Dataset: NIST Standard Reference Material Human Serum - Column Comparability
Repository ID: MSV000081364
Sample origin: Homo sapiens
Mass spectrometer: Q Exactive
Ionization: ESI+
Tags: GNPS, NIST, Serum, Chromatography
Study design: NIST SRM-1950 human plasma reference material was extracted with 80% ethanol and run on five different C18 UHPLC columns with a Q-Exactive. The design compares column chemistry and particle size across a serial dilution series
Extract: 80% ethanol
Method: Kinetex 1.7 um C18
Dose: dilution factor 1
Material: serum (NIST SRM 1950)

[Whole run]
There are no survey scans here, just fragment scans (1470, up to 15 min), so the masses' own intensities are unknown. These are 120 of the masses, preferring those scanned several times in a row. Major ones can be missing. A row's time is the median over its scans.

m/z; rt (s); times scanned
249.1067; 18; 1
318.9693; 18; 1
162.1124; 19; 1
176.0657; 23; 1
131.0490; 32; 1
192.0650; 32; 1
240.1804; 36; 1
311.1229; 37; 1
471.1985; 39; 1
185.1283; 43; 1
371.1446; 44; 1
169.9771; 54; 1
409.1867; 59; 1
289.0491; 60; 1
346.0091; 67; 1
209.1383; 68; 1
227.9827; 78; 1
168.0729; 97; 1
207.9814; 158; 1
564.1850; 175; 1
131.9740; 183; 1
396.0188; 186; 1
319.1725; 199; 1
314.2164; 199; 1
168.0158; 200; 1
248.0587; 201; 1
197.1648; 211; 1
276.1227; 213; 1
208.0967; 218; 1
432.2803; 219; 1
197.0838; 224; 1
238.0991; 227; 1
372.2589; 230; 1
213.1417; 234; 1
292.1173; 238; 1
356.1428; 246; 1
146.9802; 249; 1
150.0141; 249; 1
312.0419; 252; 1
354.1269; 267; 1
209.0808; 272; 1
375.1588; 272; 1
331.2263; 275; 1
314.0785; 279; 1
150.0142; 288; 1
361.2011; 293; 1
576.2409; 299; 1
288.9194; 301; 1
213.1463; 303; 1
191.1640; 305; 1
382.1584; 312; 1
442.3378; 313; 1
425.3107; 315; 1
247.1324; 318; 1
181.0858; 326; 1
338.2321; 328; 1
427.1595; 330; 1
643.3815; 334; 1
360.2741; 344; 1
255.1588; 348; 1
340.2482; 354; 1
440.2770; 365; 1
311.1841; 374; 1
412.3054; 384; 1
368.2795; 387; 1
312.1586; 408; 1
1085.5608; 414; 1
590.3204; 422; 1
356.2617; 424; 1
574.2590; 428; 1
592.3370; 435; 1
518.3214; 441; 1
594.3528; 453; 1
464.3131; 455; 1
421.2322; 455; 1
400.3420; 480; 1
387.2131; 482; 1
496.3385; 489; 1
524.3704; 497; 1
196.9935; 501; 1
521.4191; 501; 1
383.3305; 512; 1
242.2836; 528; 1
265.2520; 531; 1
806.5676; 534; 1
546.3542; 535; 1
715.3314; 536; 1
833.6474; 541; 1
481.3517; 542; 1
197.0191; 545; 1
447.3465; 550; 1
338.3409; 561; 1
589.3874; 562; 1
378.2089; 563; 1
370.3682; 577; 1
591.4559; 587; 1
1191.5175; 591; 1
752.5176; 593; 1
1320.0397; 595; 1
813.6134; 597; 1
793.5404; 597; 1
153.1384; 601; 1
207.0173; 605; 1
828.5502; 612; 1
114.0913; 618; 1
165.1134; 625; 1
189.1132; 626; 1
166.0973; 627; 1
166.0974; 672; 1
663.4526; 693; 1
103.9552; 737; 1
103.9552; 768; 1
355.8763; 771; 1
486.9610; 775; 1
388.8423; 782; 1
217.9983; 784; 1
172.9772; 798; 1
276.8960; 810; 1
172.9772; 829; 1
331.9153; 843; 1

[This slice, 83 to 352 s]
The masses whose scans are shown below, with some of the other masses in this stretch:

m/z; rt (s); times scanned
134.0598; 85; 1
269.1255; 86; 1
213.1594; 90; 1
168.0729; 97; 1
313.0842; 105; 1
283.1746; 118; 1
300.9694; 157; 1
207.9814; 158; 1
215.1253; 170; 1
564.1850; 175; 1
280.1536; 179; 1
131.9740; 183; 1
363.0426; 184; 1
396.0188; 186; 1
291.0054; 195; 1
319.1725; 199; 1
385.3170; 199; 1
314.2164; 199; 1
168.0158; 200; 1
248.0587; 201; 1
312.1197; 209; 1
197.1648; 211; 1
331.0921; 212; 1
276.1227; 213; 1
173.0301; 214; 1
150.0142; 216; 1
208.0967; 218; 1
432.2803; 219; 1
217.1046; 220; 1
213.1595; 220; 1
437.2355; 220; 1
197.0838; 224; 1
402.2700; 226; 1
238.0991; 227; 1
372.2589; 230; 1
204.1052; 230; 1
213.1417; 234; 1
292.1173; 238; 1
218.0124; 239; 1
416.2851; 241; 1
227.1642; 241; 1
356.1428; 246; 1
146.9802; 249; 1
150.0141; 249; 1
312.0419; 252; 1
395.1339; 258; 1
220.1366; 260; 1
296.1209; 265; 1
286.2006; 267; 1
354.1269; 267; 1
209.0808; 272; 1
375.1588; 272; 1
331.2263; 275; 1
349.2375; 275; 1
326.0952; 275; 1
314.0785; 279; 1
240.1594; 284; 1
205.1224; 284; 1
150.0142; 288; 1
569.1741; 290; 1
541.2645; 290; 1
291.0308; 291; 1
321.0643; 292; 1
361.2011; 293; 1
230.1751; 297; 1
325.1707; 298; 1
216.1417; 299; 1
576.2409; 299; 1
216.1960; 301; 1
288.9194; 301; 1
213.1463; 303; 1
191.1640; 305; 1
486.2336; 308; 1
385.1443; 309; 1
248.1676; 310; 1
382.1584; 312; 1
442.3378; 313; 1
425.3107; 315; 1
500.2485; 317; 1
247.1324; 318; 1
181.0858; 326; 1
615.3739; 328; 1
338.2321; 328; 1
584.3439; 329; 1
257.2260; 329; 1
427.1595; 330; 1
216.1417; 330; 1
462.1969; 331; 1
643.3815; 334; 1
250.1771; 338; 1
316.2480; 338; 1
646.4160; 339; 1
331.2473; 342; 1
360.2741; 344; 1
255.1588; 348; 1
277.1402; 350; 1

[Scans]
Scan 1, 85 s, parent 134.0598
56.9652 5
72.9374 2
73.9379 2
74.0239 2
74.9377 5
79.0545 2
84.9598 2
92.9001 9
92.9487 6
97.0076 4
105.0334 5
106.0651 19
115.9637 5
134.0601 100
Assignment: Composition C8H8NO+; not identified further.

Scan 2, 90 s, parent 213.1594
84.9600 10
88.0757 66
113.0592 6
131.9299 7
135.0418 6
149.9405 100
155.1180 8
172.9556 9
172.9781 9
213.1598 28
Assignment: Composition C11H21N2O2+; not identified further. Much of the strong signal is not assigned to this ion.

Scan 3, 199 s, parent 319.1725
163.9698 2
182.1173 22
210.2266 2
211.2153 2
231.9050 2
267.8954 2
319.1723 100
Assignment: Composition C13H28NaO7+; not identified further. Another ion of the same compound would help confirm this.

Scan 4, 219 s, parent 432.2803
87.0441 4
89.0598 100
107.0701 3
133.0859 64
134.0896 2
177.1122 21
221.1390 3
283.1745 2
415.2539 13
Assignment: Likely Nonaethylene glycol, OCCOCCOCCOCCOCCOCCOCCOCCOCCO (C18H38O10, [M+NH4]+).
Peak formulas, by exact mass:
- m/z 87.0441 C4H7O2+
- m/z 89.0598 C4H9O2+
- m/z 133.0859 C6H13O3+
- m/z 177.1122 C8H17O4+
- m/z 415.2539 C18H39O10+ (loss of NH3)
Chance of each structure for C18H38O10 [M+NH4]+:
- Nonaethylene glycol, OCCOCCOCCOCCOCCOCCOCCOCCOCCO, p=78%
- something else, p=22%

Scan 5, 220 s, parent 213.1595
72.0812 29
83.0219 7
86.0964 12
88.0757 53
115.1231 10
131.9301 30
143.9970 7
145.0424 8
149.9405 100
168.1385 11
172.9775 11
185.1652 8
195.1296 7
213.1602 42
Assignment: Best ion formula, uncertain: C11H21N2O2+.

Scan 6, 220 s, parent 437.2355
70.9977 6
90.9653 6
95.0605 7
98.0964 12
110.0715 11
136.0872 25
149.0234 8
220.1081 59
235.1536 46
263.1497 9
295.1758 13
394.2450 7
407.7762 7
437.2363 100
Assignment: Elutes with scan 4, and the two masses fit one molecule, C18H38O10, as [M+NH4]+ there and [M+Na]+ here. The ion is then C18H38NaO10+.

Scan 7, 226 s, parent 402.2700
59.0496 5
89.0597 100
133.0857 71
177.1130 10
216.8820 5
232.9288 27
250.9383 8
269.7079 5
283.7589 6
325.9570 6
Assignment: Fragments with one fitting formula: 133.0857 C6H13O3+, 89.0597 C4H9O2+, 59.0496 C3H7O+. Commonly read as 133.0857 (polyethylene glycol unit), 89.0597 (polyethylene glycol unit), though other structures fit.

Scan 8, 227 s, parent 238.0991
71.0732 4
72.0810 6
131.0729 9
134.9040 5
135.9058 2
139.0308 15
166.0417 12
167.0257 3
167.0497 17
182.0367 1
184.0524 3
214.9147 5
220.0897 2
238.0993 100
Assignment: Composition C13H17ClNO+; not identified further. Class: Oxazinanes.
Peak formulas, by exact mass:
- m/z 72.0810 C4H10N+ (loss of C9H7ClO)
- m/z 131.0729 C9H9N+•
- m/z 139.0308 C8H8Cl+ (loss of C5H9NO)
- m/z 166.0417 C9H9ClN+ (loss of C4H8O)
- m/z 167.0257 C9H8ClO+ (loss of C4H9N)
- m/z 167.0497 C9H10ClN+•
- m/z 182.0367 C9H9ClNO+ (loss of C4H8)
- m/z 184.0524 C9H11ClNO+ (loss of C4H6)
- m/z 220.0897 C13H15ClN+ (loss of H2O)
- m/z 238.0993 C13H17ClNO+ (precursor)

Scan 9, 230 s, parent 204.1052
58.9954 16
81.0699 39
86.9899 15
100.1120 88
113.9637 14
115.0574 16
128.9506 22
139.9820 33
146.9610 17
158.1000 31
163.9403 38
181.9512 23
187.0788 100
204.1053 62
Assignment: Likely formula C9H17NO2S ([M+H]+, ion C9H18NO2S+).
Peak formulas, by exact mass:
- m/z 58.9954 C2H3S+ (loss of C7H15NO2)
- m/z 81.0699 C6H9+ (loss of C3H9NO2S)
- m/z 86.9899 C3H3OS+ (loss of C6H15NO)
- m/z 100.1120 C6H14N+ (loss of C3H4O2S)
- m/z 115.0574 C6H11S+ (loss of C3H7NO2)
- m/z 158.1000 C8H16NS+ (loss of CH2O2)
- m/z 187.0788 C9H15O2S+ (loss of NH3)
- m/z 204.1053 C9H18NO2S+ (precursor)
Chance of each structure for C9H17NO2S [M+H]+:
- 2-pentyl-1,3-thiazolidine-4-carboxylic acid, CCCCCC1NC(C(=O)O)CS1, p=22%
- 2-pentan-2-yl-1,3-thiazolidine-4-carboxylic acid, CCCC(C)C1NC(C(=O)O)CS1, p=22%
- CC(C)CCC1NC(C(=O)O)CS1 (in silico), p=3%
- something else, p=53%

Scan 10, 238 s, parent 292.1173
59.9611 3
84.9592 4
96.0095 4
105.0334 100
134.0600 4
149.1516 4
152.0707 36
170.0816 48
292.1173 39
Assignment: Composition C15H18NO5+; not identified further. Class: Benzene and substituted derivatives.
Peak formulas, by exact mass:
- m/z 105.0334 C7H5O+ (loss of C8H13NO4)
- m/z 134.0600 C8H8NO+ (loss of C7H10O4)
- m/z 152.0707 C8H10NO2+ (loss of C7H8O3)
- m/z 170.0816 C8H12NO3+ (loss of C7H6O2)
- m/z 292.1173 C15H18NO5+ (precursor)

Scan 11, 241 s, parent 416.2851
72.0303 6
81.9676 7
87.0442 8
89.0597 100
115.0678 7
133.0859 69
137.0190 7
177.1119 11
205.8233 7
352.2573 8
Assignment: Likely formula C18H38O9 ([M+NH4]+, ion C18H42NO9+).
Peak formulas, by exact mass:
- m/z 87.0442 C4H7O2+
- m/z 89.0597 C4H9O2+
- m/z 133.0859 C6H13O3+
- m/z 177.1119 C8H17O4+
Chance of each structure for C18H38O9 [M+NH4]+:
- 3,6,9,12,15,18,21,24-octaoxahexacosan-1-ol, CCOCCOCCOCCOCCOCCOCCOCCOCCO, p=23%
- something else, p=77%

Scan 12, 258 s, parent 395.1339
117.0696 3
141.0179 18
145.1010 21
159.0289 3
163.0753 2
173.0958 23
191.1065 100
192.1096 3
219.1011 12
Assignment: Composition C19H23O9+; not identified further.
Peak formulas, by exact mass:
- m/z 141.0179 C6H5O4+
- m/z 145.1010 C11H13+
- m/z 173.0958 C12H13O+
- m/z 191.1065 C12H15O2+
- m/z 219.1011 C13H15O3+ (loss of C6H8O6)

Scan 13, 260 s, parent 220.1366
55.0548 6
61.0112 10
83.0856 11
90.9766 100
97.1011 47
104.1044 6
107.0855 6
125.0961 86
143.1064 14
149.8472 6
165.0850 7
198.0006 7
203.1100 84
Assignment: Composition C10H22NO2S+; not identified further.
Peak formulas, by exact mass:
- m/z 55.0548 C4H7+ (loss of C6H15NO2S)
- m/z 61.0112 C2H5S+ (loss of C8H17NO2)
- m/z 83.0856 C6H11+ (loss of C4H11NO2S)
- m/z 97.1011 C7H13+ (loss of C3H9NO2S)
- m/z 107.0855 C8H11+
- m/z 125.0961 C8H13O+
- m/z 143.1064 C8H15O2+ (loss of C2H7NS)
- m/z 203.1100 C10H19O2S+ (loss of NH3)

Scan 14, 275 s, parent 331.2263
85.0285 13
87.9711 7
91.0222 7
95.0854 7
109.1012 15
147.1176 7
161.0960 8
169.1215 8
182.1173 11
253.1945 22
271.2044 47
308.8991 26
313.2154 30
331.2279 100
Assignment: Composition C21H31O3+; not identified further.
Peak formulas, by exact mass:
- m/z 85.0285 C4H5O2+
- m/z 95.0854 C7H11+
- m/z 109.1012 C8H13+
- m/z 147.1176 C11H15+ (loss of C10H16O3)
- m/z 161.0960 C11H13O+ (loss of C10H18O2)
- m/z 169.1215 C10H17O2+ (loss of C11H14O)
- m/z 253.1945 C19H25+ (loss of C2H6O3)
- m/z 271.2044 C19H27O+ (loss of C2H4O2)
- m/z 313.2154 C21H29O2+ (loss of H2O)
- m/z 331.2279 C21H31O3+ (precursor)
Chance of each structure:
- COC(=O)C1(C)CCCC2(C)C1CCC13C=CC1C1(CCC23)CO1 as [M+H]+, p=10%
- COC(=O)C1(C)CCCC2(C)C3=CCC4CC3(CCC12)CC4(O)CO as [M+H-H2O]+, p=5%
- something else, p=85%

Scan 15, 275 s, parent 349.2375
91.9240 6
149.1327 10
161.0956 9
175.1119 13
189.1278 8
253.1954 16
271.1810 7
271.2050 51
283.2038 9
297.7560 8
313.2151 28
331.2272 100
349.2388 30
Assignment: Likely formula C21H32O4 ([M+H]+, ion C21H33O4+). Class: Steroids and steroid derivatives.
Peak formulas, by exact mass:
- m/z 149.1327 C11H17+
- m/z 161.0956 C11H13O+ (loss of C10H20O3)
- m/z 175.1119 C12H15O+ (loss of C9H18O3)
- m/z 189.1278 C13H17O+ (loss of C8H16O3)
- m/z 253.1954 C19H25+
- m/z 271.2050 C19H27O+ (loss of C2H6O3)
- m/z 313.2151 C21H29O2+ (loss of 2 H2O)
- m/z 331.2272 C21H31O3+ (loss of H2O)
- m/z 349.2388 C21H33O4+ (precursor)

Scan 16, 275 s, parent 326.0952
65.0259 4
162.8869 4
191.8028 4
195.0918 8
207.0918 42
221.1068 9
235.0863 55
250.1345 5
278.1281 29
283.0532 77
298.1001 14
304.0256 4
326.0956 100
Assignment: Best ion formula, uncertain: C17H16N3O2S+.
Peak formulas, by exact mass:
- m/z 195.0918 C13H11N2+ (loss of C4H5NO2S)
- m/z 207.0918 C14H11N2+ (loss of C3H5NO2S)
- m/z 221.1068 C15H13N2+ (loss of C2H3NO2S)
- m/z 235.0863 C15H11N2O+ (loss of C2H5NOS)
- m/z 250.1345 C16H16N3+ (loss of CO2S)
- m/z 278.1281 C17H16N3O+ (loss of OS)
- m/z 283.0532 C15H11N2O2S+ (loss of C2H5N)
- m/z 298.1001 C16H16N3OS+ (loss of CO)
- m/z 326.0956 C17H16N3O2S+ (precursor)

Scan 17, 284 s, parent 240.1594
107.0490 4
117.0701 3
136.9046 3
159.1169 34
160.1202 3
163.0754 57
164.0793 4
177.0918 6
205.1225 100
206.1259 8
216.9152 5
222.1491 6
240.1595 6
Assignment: Composition C13H22NO3+; not identified further.
Peak formulas, by exact mass:
- m/z 107.0490 C7H7O+ (loss of C6H15NO2)
- m/z 159.1169 C12H15+
- m/z 163.0754 C10H11O2+
- m/z 177.0918 C11H13O2+
- m/z 205.1225 C13H17O2+ (loss of H2O + NH3)
- m/z 222.1491 C13H20NO2+ (loss of H2O)
- m/z 240.1595 C13H22NO3+ (precursor)

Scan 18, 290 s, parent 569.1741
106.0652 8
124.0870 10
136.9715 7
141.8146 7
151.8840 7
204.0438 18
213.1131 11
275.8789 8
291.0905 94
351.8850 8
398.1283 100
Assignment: Likely formula C25H28N8O4S2 ([M+H]+, ion C25H29N8O4S2+).
Peak formulas, by exact mass:
- m/z 106.0652 C7H8N+
- m/z 124.0870 C6H10N3+
- m/z 398.1283 C19H20N5O3S+ (loss of C6H9N3OS)
Chance of each structure for C25H28N8O4S2 [M+H]+:
- Cc1cc(C)nc(NS(=O)(=O)c2ccc(NCNc3ccc(S(=O)(=O)Nc4nc(C)cc(C)n4)cc3)cc2)n1 (in silico), p=19%
- Cc1cc(NS(=O)(=O)c2ccc(NCNc3ccc(S(=O)(=O)Nc4cc(C)nc(C)n4)cc3)cc2)nc(C)n1 (in silico), p=3%
- something else, p=78%

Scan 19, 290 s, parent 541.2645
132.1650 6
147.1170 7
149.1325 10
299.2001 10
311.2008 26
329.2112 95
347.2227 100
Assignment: Likely formula C27H40O11 ([M+H]+, ion C27H41O11+). Class: Steroids and steroid derivatives.
Peak formulas, by exact mass:
- m/z 147.1170 C11H15+
- m/z 149.1325 C11H17+
- m/z 299.2001 C20H27O2+
- m/z 311.2008 C21H27O2+
- m/z 329.2112 C21H29O3+
- m/z 347.2227 C21H31O4+ (loss of C6H10O7)
Chance of each structure for C27H40O11 [M+H]+:
- CC12CCC(OC3OC(C(=O)O)C(O)C(O)C3O)CC1CCC1C2C(=O)CC2(C)C1CCC2(O)C(=O)CO, p=44%
- CC12CCC(O)CC1CCC1C2C(=O)CC2(C)C1CCC2(O)C(=O)COC1OC(C(=O)O)C(O)C(O)C1O, p=16%
- something else, p=40%

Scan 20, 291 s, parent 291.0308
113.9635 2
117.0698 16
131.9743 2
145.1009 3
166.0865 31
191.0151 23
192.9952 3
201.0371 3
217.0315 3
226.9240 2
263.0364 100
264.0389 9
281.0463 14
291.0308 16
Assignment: Neutral losses: CO to 263.0364. Fragments with one fitting formula: 117.0698 C9H9+.

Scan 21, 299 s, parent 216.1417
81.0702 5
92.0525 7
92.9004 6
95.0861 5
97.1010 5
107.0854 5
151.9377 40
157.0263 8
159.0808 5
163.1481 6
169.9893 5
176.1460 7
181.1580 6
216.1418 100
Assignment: Fragments with one fitting formula: 97.1010 C7H13+, 95.0861 C7H11+, 81.0702 C6H9+.

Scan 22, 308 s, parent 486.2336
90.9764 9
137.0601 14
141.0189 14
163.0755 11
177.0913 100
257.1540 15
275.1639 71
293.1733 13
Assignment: Likely formula C23H32O10 ([M+NH4]+, ion C23H36NO10+).
Peak formulas, by exact mass:
- m/z 137.0601 C8H9O2+
- m/z 141.0189 C6H5O4+
- m/z 163.0755 C10H11O2+
- m/z 177.0913 C11H13O2+
- m/z 257.1540 C17H21O2+
- m/z 275.1639 C17H23O3+

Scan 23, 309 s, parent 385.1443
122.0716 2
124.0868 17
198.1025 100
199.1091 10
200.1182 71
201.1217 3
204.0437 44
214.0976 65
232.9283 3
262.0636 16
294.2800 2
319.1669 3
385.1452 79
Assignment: Likely formula C18H20N6O2S ([M+H]+, ion C18H21N6O2S+).
Peak formulas, by exact mass:
- m/z 124.0868 C6H10N3+
- m/z 200.1182 C12H14N3+ (loss of C6H7N3O2S)
- m/z 214.0976 C12H12N3O+ (loss of C6H9N3OS)
- m/z 262.0636 C12H12N3O2S+ (loss of C6H9N3)
- m/z 385.1452 C18H21N6O2S+ (precursor)
Chance of each structure for C18H20N6O2S [M+H]+:
- Cc1cc(C)nc(Nc2ccc(S(=O)(=O)Nc3nc(C)cc(C)n3)cc2)n1 (in silico), p=23%
- something else, p=77%

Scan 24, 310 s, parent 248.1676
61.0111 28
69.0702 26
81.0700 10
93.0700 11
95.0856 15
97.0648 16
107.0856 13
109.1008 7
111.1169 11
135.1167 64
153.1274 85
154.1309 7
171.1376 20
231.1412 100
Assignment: Composition C12H26NO2S+; not identified further.
Peak formulas, by exact mass:
- m/z 61.0111 C2H5S+ (loss of C10H21NO2)
- m/z 69.0702 C5H9+ (loss of C7H17NO2S)
- m/z 81.0700 C6H9+
- m/z 93.0700 C7H9+
- m/z 95.0856 C7H11+
- m/z 97.0648 C6H9O+
- m/z 107.0856 C8H11+
- m/z 109.1008 C8H13+
- m/z 111.1169 C8H15+ (loss of C4H11NO2S)
- m/z 135.1167 C10H15+
- m/z 153.1274 C10H17O+
- m/z 171.1376 C10H19O2+ (loss of C2H7NS)
- m/z 231.1412 C12H23O2S+ (loss of NH3)

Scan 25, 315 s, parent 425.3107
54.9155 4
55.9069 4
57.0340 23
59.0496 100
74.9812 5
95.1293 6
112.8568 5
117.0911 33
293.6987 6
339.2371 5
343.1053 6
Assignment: PPG (7), CC(O)COC(C)COC(C)COC(C)COC(C)COC(C)COC(C)CO; C21H44O8, [M+H]+. No standard was run.
Peak formulas, by exact mass:
- m/z 57.0340 C3H5O+
- m/z 59.0496 C3H7O+
- m/z 117.0911 C6H13O2+
- m/z 339.2371 C16H35O7+ (loss of C5H10O)
Chance of each structure for C21H44O8 [M+H]+:
- PPG (7), CC(O)COC(C)COC(C)COC(C)COC(C)COC(C)COC(C)CO, p=94%
- something else, p=6%

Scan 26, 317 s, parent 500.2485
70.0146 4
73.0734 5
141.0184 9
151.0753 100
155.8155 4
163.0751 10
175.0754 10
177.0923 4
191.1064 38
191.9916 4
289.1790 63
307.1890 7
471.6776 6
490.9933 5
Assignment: Likely formula C24H34O10 ([M+NH4]+, ion C24H38NO10+).
Peak formulas, by exact mass:
- m/z 141.0184 C6H5O4+
- m/z 151.0753 C9H11O2+
- m/z 163.0751 C10H11O2+
- m/z 175.0754 C11H11O2+
- m/z 191.1064 C12H15O2+
- m/z 289.1790 C18H25O3+

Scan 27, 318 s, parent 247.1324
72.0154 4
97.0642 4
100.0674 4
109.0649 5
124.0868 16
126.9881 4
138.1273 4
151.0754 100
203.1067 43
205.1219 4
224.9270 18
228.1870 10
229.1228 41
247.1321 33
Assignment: Composition C15H19O3+; not identified further.
Peak formulas, by exact mass:
- m/z 109.0649 C7H9O+ (loss of C8H10O2)
- m/z 151.0754 C9H11O2+ (loss of C6H8O)
- m/z 203.1067 C13H15O2+ (loss of C2H4O)
- m/z 205.1219 C13H17O2+ (loss of C2H2O)
- m/z 229.1228 C15H17O2+ (loss of H2O)
- m/z 247.1321 C15H19O3+ (precursor)

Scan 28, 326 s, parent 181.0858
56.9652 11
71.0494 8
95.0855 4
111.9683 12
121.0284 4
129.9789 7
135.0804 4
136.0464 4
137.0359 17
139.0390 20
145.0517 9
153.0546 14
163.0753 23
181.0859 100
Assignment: Composition C10H13O3+; not identified further.
Peak formulas, by exact mass:
- m/z 71.0494 C4H7O+ (loss of C6H6O2)
- m/z 95.0855 C7H11+ (loss of C3H2O3)
- m/z 121.0284 C7H5O2+ (loss of C3H8O)
- m/z 135.0804 C9H11O+ (loss of CH2O2)
- m/z 139.0390 C7H7O3+ (loss of C3H6)
- m/z 153.0546 C8H9O3+ (loss of C2H4)
- m/z 163.0753 C10H11O2+ (loss of H2O)
- m/z 181.0859 C10H13O3+ (precursor)
Chance of each structure for C10H12O3 [M+H]+:
- 1-(2,4-Dihydroxyphenyl)-1-butanone, CCCC(=O)c1ccc(O)cc1O, p=18%
- something else, p=82%

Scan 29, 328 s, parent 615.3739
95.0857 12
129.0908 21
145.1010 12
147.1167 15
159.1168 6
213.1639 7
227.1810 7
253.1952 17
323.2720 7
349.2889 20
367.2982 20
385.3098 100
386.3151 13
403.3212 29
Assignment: Likely formula C32H54O11 ([M+H]+, ion C32H55O11+).
Peak formulas, by exact mass:
- m/z 95.0857 C7H11+
- m/z 129.0908 C7H13O2+
- m/z 145.1010 C11H13+
- m/z 147.1167 C11H15+
- m/z 159.1168 C12H15+
- m/z 213.1639 C16H21+
- m/z 253.1952 C19H25+
- m/z 323.2720 C24H35+
- m/z 385.3098 C26H41O2+
- m/z 403.3212 C26H43O3+

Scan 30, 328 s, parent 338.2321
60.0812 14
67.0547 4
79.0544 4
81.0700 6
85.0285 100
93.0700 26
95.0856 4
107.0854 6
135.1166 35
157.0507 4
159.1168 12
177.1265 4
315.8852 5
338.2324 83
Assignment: Composition C19H32NO4+; not identified further.
Peak formulas, by exact mass:
- m/z 60.0812 C3H10N+
- m/z 81.0700 C6H9+
- m/z 85.0285 C4H5O2+
- m/z 93.0700 C7H9+
- m/z 95.0856 C7H11+
- m/z 107.0854 C8H11+
- m/z 135.1166 C10H15+
- m/z 159.1168 C12H15+ (loss of C7H17NO4)
- m/z 338.2324 C19H32NO4+ (precursor)

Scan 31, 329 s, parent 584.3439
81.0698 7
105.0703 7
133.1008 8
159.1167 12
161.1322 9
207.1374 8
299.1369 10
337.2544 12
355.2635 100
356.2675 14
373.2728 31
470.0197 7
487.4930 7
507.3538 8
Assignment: Likely formula C30H46O10 ([M+NH4]+, ion C30H50NO10+).
Peak formulas, by exact mass:
- m/z 81.0698 C6H9+
- m/z 105.0703 C8H9+
- m/z 133.1008 C10H13+
- m/z 159.1167 C12H15+
- m/z 161.1322 C12H17+
- m/z 207.1374 C13H19O2+
- m/z 355.2635 C24H35O2+
- m/z 373.2728 C24H37O3+

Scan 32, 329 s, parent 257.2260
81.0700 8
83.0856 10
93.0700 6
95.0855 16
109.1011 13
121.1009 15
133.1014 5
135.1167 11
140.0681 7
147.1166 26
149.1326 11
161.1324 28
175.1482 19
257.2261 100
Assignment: Composition C19H29+; not identified further. Class: Steroids and steroid derivatives.
Peak formulas, by exact mass:
- m/z 81.0700 C6H9+ (loss of C13H20)
- m/z 83.0856 C6H11+ (loss of C13H18)
- m/z 93.0700 C7H9+ (loss of C12H20)
- m/z 95.0855 C7H11+ (loss of C12H18)
- m/z 109.1011 C8H13+ (loss of C11H16)
- m/z 121.1009 C9H13+ (loss of C10H16)
- m/z 133.1014 C10H13+ (loss of C9H16)
- m/z 135.1167 C10H15+ (loss of C9H14)
- m/z 147.1166 C11H15+ (loss of C8H14)
- m/z 149.1326 C11H17+ (loss of C8H12)
- m/z 161.1324 C12H17+ (loss of C7H12)
- m/z 175.1482 C13H19+ (loss of C6H10)
- m/z 257.2261 C19H29+ (precursor)
Chance of each structure:
- Androstane-3,17-diol, CC12CCC3C(CCC4CC(O)CCC43C)C1CCC2O as [M+H-2H2O]+, p=17%
- CC12CCCC1C1CC=C3CC(O)CCC3(C)C1CC2 as [M+H-H2O]+, p=9%
- CC12CCCC=C1CCC1C2CCC2(C)C(O)CCC12 as [M+H-H2O]+, p=9%
- something else, p=65%

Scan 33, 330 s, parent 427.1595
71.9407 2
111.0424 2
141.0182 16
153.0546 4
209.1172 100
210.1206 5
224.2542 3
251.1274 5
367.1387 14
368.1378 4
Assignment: Composition C20H27O10+; not identified further.
Peak formulas, by exact mass:
- m/z 141.0182 C6H5O4+
- m/z 153.0546 C8H9O3+
- m/z 209.1172 C12H17O3+
- m/z 251.1274 C14H19O4+ (loss of C6H8O6)
- m/z 367.1387 C18H23O8+ (loss of C2H4O2)

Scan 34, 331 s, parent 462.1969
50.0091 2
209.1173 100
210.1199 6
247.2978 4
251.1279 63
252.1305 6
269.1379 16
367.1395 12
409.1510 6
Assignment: Likely formula C20H28O11 ([M+NH4]+, ion C20H32NO11+).
Peak formulas, by exact mass:
- m/z 209.1173 C12H17O3+
- m/z 251.1279 C14H19O4+
- m/z 269.1379 C14H21O5+ (loss of C6H11NO6)
- m/z 367.1395 C18H23O8+
- m/z 409.1510 C20H25O9+ (loss of 2 H2O + NH3)

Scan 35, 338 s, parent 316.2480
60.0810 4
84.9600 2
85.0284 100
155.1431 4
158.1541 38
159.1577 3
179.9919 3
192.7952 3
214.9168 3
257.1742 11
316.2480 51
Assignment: acylcarnitine; CAR 10:0; C17H33NO4; [M+H]+. The spectrum gives chain length, not branching or attachment site.
Peak formulas, by exact mass:
- m/z 60.0810 C3H10N+
- m/z 85.0284 C4H5O2+
- m/z 155.1431 C10H19O+ (loss of C7H15NO3)
- m/z 158.1541 C9H20NO+ (loss of C8H14O3)
- m/z 257.1742 C14H25O4+ (loss of C3H9N)
- m/z 316.2480 C17H34NO4+ (precursor)

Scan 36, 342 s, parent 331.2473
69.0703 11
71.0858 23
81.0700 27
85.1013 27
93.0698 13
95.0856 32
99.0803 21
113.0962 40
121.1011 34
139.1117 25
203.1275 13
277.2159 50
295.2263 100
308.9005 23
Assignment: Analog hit: FA 18:1;O2 | [M+H]+ | delta +15.9949 | +O. (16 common, 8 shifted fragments) That gives C18H34O5 ([M+H]+). The formula is firmer than the structure.
Peak formulas, by exact mass:
- m/z 69.0703 C5H9+
- m/z 71.0858 C5H11+
- m/z 81.0700 C6H9+
- m/z 85.1013 C6H13+
- m/z 93.0698 C7H9+
- m/z 95.0856 C7H11+
- m/z 99.0803 C6H11O+
- m/z 113.0962 C7H13O+
- m/z 121.1011 C9H13+
- m/z 139.1117 C9H15O+ (loss of C9H20O4)
- m/z 203.1275 C10H19O4+ (loss of C8H16O)
- m/z 277.2159 C18H29O2+ (loss of 3 H2O)
- m/z 295.2263 C18H31O3+ (loss of 2 H2O)

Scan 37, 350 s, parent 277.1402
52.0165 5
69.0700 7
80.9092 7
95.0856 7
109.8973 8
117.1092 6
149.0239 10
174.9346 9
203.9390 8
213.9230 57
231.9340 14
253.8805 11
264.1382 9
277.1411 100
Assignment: Best ion formula, uncertain: C14H22NaO4+. Another ion of the same compound would help confirm this.

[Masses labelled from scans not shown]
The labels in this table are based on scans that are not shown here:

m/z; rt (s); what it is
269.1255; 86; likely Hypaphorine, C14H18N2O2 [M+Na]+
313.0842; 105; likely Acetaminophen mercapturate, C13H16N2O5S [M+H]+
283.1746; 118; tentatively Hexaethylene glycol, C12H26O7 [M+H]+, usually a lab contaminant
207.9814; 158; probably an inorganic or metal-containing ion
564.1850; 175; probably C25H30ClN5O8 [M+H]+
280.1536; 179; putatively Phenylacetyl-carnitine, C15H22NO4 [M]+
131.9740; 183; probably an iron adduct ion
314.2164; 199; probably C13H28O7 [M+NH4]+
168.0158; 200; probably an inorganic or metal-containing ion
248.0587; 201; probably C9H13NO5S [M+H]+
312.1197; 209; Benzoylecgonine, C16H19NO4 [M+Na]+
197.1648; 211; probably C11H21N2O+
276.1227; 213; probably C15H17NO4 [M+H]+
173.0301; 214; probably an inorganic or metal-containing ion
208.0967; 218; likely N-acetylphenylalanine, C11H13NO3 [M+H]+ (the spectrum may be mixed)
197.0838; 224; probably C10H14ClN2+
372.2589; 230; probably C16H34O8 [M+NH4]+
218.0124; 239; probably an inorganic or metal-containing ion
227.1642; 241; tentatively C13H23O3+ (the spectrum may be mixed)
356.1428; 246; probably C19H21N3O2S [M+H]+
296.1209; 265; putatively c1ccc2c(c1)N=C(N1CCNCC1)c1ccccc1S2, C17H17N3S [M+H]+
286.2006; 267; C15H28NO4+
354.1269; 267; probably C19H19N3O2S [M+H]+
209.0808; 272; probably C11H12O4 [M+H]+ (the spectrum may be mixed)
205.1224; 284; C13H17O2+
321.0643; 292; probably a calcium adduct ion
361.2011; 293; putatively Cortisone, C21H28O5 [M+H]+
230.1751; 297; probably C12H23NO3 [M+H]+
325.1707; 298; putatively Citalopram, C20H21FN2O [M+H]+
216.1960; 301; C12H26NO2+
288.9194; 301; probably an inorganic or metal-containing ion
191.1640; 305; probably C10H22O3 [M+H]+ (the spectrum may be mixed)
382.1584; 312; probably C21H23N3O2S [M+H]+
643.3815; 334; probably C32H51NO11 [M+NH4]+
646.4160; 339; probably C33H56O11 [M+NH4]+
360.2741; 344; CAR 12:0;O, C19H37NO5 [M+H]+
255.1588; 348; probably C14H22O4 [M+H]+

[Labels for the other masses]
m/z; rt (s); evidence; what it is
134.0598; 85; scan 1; probably C8H8NO+
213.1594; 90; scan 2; probably C11H21N2O2+ (the spectrum may be mixed)
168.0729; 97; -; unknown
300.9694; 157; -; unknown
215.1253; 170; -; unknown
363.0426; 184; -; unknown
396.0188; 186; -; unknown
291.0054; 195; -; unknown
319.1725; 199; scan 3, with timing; probably [M+Na]+ of the molecule that gives 314.2164 (C13H28O7)
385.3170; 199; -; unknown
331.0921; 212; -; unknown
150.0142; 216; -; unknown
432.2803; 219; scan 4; likely Nonaethylene glycol, C18H38O10 [M+NH4]+, usually a lab contaminant
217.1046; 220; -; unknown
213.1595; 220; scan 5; tentatively C11H21N2O2+
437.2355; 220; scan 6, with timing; probably [M+Na]+ of the molecule that gives 432.2803 (likely Nonaethylene glycol), usually a lab contaminant
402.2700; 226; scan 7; unknown
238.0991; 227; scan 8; C13H17ClNO+
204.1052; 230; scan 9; probably C9H17NO2S [M+H]+
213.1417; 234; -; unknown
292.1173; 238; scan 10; C15H18NO5+
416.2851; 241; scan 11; probably C18H38O9 [M+NH4]+
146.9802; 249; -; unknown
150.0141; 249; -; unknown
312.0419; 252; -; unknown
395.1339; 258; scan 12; C19H23O9+
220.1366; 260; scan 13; C10H22NO2S+
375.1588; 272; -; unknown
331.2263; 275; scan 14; C21H31O3+
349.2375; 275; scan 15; probably C21H32O4 [M+H]+
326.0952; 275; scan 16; tentatively C17H16N3O2S+
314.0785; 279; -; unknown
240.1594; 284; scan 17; C13H22NO3+
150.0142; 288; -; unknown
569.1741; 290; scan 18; probably C25H28N8O4S2 [M+H]+
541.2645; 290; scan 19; probably C27H40O11 [M+H]+
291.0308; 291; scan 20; unknown
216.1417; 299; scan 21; unknown
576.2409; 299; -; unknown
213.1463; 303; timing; probably [M+Na]+ of the molecule that gives 191.1640 (C10H22O3)
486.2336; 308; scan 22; probably C23H32O10 [M+NH4]+
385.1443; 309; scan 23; probably C18H20N6O2S [M+H]+
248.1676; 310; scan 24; C12H26NO2S+
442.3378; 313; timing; probably [M+NH4]+ of the molecule that gives 425.3107 (PPG (7)), usually a lab contaminant
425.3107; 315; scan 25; PPG (7), C21H44O8 [M+H]+, usually a lab contaminant
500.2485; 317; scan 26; probably C24H34O10 [M+NH4]+
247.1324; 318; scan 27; C15H19O3+
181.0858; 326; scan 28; C10H13O3+
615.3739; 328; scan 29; probably C32H54O11 [M+H]+
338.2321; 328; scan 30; C19H32NO4+
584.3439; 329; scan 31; probably C30H46O10 [M+NH4]+
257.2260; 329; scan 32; C19H29+
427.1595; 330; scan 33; C20H27O10+
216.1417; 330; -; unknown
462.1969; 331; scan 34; probably C20H28O11 [M+NH4]+
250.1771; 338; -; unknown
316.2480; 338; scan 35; CAR 10:0, C17H33NO4 [M+H]+
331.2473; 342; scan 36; probably C18H34O5 [M+H]+
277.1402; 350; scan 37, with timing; probably [M+Na]+ of the molecule that gives 255.1588 (C14H22O4)

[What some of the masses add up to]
- At 199 s, 2 masses probably come from one molecule, C13H28O7: 314.2164 [M+NH4]+ and 319.1725 [M+Na]+.
- At 219 s, 2 masses probably come from one molecule, likely Nonaethylene glycol (C18H38O10), usually a lab contaminant: 432.2803 [M+NH4]+ and 437.2355 [M+Na]+.
- At 305 s, 2 masses probably come from one molecule, C10H22O3: 191.1640 [M+H]+ and 213.1463 [M+Na]+.
- At 315 s, 2 masses probably come from one molecule, PPG (7) (C21H44O8), usually a lab contaminant: 425.3107 [M+H]+ and 442.3378 [M+NH4]+.
- At 348 s, 2 masses probably come from one molecule, C14H22O4: 255.1588 [M+H]+ and 277.1402 [M+Na]+.